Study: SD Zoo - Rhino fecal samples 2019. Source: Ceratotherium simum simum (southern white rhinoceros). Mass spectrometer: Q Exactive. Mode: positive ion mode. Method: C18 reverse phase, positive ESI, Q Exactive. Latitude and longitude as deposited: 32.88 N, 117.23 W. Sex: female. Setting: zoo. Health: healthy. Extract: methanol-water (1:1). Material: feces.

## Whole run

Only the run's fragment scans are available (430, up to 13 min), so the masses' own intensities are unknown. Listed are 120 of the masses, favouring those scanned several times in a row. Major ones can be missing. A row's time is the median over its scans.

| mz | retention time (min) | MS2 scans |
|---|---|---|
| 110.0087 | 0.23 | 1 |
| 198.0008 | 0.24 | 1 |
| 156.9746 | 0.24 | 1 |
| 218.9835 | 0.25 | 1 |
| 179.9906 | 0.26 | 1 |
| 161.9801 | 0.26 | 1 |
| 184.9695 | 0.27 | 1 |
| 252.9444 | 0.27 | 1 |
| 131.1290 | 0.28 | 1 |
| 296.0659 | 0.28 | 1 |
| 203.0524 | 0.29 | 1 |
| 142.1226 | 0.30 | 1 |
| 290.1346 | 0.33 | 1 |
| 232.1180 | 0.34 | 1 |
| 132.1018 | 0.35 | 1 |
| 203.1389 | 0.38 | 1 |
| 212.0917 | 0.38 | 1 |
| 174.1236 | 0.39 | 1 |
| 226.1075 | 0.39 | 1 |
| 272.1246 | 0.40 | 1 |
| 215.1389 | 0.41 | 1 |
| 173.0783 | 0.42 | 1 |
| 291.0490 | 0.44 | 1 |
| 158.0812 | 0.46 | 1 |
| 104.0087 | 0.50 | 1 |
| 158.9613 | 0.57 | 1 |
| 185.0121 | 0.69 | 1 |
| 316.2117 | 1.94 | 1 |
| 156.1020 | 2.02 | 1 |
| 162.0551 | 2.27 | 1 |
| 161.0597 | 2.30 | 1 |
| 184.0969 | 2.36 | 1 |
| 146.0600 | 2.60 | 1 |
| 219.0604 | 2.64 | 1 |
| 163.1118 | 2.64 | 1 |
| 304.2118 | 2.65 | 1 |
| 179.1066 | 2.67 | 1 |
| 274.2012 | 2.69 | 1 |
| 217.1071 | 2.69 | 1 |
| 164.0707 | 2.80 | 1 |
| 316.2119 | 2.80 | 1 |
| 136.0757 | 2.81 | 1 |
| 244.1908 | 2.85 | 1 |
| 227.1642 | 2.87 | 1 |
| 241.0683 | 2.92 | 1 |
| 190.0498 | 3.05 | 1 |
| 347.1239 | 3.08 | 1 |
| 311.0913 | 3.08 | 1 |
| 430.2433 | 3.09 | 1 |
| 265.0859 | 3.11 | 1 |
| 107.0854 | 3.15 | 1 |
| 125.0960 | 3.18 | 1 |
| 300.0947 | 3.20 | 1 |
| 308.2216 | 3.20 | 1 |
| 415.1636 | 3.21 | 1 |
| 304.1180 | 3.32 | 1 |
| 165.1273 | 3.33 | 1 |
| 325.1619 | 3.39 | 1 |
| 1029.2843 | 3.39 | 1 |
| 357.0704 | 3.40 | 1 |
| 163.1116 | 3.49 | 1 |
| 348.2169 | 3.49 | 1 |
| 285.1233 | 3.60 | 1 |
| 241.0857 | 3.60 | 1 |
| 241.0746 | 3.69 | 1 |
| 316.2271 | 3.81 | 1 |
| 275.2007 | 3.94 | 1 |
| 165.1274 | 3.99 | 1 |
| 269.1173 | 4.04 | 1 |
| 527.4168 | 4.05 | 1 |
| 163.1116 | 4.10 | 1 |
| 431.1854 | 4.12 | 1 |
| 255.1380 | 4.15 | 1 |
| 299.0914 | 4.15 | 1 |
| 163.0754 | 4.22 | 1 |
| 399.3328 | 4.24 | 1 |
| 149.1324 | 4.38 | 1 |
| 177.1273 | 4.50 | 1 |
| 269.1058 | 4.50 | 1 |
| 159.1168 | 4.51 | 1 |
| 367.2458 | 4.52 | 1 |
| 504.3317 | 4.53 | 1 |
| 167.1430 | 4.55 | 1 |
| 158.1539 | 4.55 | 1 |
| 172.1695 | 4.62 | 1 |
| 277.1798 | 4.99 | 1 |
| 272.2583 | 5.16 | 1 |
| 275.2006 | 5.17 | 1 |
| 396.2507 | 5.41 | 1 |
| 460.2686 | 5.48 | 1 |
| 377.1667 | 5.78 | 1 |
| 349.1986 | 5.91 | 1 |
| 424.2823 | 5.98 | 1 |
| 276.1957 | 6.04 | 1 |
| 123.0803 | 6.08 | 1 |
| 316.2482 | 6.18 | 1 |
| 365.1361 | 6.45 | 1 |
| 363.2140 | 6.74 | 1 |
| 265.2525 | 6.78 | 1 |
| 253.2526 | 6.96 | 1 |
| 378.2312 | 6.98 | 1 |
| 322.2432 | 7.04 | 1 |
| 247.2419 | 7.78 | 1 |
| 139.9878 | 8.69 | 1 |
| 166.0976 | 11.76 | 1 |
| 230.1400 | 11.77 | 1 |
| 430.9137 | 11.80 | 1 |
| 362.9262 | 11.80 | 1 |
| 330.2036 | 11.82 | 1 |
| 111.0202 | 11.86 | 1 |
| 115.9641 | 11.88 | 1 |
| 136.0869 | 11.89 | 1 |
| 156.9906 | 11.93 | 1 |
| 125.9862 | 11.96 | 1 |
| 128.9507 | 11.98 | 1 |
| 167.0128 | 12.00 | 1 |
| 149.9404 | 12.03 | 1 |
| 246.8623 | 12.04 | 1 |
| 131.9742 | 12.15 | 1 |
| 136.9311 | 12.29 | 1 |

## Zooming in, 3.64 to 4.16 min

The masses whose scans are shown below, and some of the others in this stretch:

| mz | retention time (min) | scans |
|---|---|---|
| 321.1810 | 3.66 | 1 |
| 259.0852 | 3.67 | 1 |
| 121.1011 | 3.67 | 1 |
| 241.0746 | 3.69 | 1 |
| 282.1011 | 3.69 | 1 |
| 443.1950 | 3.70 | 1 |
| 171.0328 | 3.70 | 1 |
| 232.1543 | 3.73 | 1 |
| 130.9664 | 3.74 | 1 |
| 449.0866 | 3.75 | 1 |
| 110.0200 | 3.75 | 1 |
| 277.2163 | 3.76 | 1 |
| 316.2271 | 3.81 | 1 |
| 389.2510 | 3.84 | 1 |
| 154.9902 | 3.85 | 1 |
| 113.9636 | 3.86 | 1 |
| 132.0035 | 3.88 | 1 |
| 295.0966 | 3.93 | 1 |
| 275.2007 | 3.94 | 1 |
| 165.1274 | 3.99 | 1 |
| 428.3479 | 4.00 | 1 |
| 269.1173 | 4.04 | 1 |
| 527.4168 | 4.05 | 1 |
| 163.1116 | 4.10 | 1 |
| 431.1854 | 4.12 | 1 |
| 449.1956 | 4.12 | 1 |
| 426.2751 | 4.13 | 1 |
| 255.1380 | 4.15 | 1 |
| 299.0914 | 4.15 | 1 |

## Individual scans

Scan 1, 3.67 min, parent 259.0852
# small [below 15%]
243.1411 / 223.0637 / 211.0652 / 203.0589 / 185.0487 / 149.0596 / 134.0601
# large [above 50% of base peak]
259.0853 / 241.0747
Likely metal adduct ion.

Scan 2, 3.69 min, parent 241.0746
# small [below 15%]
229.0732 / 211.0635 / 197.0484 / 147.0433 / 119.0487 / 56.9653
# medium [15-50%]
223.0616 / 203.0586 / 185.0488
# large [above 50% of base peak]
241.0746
Losses from the precursor: CH2O to 211.0635. No formula scored well. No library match.

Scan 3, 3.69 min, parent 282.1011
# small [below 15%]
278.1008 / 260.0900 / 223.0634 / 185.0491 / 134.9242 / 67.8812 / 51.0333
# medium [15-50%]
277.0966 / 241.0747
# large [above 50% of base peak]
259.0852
Likely metal adduct ion.

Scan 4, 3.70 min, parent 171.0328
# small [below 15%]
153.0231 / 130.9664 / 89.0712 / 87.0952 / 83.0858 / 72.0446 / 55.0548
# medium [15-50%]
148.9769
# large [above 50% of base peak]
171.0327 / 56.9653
Losses from the precursor: H2O to 153.0231. No formula scored well. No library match.

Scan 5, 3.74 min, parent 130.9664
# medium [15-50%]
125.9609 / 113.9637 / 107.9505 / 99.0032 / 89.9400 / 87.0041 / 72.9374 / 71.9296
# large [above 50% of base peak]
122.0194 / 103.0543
Reads as iron adduct ion (FeC2H5NO2+).

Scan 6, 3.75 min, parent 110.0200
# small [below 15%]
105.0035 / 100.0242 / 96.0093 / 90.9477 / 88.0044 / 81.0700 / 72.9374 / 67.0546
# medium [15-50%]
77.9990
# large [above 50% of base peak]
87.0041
Likely inorganic or metal-containing ion. This scan alone may not settle the call.

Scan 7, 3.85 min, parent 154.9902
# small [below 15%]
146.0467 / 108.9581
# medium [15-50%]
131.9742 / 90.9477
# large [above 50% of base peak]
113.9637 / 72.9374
Likely inorganic or metal-containing ion.

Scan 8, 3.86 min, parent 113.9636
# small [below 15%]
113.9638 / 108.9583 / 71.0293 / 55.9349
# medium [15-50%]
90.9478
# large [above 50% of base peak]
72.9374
Reads as iron adduct ion (FeC2H4NO+).

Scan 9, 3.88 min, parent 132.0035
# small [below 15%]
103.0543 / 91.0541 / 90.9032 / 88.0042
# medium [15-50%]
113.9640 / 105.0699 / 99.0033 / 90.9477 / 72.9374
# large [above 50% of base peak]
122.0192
No formula scored well. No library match.

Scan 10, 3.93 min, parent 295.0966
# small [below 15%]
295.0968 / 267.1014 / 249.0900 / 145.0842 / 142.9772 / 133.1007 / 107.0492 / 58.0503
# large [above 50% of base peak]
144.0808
Ion formula C18H15O4+; adduct and structure open. This scan alone may not settle the call. Some main peaks are unassigned, so the spectrum may be mixed.

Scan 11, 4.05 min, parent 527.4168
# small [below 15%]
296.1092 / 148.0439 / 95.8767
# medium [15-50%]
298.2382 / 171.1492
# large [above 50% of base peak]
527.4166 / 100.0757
Formula candidates: C28H55N4O5+ 0.52. The first would be C28H54N4O5 as [M+H]+. Assuming C28H55N4O5+: assigned product ions: 298.2382 C17H32NO3+, 171.1492 C9H19N2O+, 100.0757 C5H10NO+. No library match.

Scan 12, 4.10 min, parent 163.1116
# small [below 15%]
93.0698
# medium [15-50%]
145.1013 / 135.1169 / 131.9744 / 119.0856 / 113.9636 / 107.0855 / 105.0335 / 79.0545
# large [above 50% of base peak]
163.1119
Ion formula C11H15O+; adduct and structure open.
Peak assignments: 79.0545 C6H7+ (loss of C5H8O); 93.0698 C7H9+ (loss of C4H6O); 105.0335 C7H5O+ (loss of C4H10); 107.0855 C8H11+ (loss of C3H4O); 119.0856 C9H11+ (loss of C2H4O); 135.1169 C10H15+ (loss of CO); 145.1013 C11H13+ (loss of H2O); 163.1119 C11H15O+ precursor

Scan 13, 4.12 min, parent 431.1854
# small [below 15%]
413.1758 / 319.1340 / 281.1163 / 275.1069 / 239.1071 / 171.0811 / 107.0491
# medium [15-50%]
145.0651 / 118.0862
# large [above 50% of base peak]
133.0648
Ion formula C27H27O5+; adduct and structure open. This scan alone may not settle the call.
Peak assignments: 107.0491 C7H7O+; 133.0648 C9H9O+; 145.0651 C10H9O+; 171.0811 C12H11O+; 239.1071 C16H15O2+; 275.1069 C19H15O2+; 281.1163 C18H17O3+; 413.1758 C27H25O4+ (loss of H2O)

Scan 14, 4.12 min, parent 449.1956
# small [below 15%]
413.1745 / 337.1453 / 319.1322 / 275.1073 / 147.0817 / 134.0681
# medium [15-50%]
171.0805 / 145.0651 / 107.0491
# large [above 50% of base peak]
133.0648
C27H29O6+; most likely C27H28O6 as [M+H]+. No structure assigned.
Peak assignments: 107.0491 C7H7O+; 133.0648 C9H9O+; 145.0651 C10H9O+; 171.0805 C12H11O+; 275.1073 C19H15O2+; 319.1322 C21H19O3+; 413.1745 C27H25O4+ (loss of 2 H2O)

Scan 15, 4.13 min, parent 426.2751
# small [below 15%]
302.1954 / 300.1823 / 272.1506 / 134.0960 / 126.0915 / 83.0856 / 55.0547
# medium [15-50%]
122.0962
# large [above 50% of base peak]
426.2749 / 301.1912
Best ion formula, uncertain: C25H36N3O3+.
Peak assignments: 55.0547 C4H7+; 83.0856 C6H11+; 122.0962 C8H12N+; 126.0915 C7H12NO+; 134.0960 C9H12N+; 301.1912 C18H25N2O2+; 426.2749 C25H36N3O3+ precursor

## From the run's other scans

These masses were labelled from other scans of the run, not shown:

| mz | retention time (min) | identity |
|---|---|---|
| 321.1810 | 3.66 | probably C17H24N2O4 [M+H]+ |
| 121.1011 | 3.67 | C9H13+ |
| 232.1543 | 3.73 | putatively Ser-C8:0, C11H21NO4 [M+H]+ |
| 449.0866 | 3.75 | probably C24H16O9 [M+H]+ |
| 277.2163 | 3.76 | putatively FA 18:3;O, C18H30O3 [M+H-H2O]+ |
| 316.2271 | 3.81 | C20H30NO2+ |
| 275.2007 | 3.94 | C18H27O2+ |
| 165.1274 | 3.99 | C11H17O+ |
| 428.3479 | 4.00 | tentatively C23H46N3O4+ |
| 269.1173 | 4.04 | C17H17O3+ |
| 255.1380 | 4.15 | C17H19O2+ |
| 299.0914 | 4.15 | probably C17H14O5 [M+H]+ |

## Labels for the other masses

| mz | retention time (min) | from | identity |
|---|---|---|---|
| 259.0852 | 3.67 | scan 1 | probably a metal adduct ion |
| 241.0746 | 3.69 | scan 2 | unknown |
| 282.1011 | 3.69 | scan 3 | probably a metal adduct ion |
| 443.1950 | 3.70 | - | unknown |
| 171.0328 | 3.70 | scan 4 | unknown |
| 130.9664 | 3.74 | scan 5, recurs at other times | probably an iron adduct ion (perhaps background, or a peak's tail) |
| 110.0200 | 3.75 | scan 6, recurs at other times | probably an inorganic or metal-containing ion (perhaps background, or a peak's tail) |
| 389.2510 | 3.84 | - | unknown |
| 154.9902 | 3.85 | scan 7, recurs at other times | probably an inorganic or metal-containing ion (perhaps background, or a peak's tail) |
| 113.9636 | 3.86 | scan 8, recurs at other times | probably an iron adduct ion (perhaps background, or a peak's tail) |
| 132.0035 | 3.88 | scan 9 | unknown |
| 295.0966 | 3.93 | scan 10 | probably C18H15O4+ (the spectrum may be mixed) |
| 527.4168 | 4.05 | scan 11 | unknown |
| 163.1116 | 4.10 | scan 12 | C11H15O+ |
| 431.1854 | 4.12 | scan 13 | probably C27H27O5+ |
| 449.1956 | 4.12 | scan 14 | probably C27H28O6 [M+H]+ |
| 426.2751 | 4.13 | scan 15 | tentatively C25H36N3O3+ |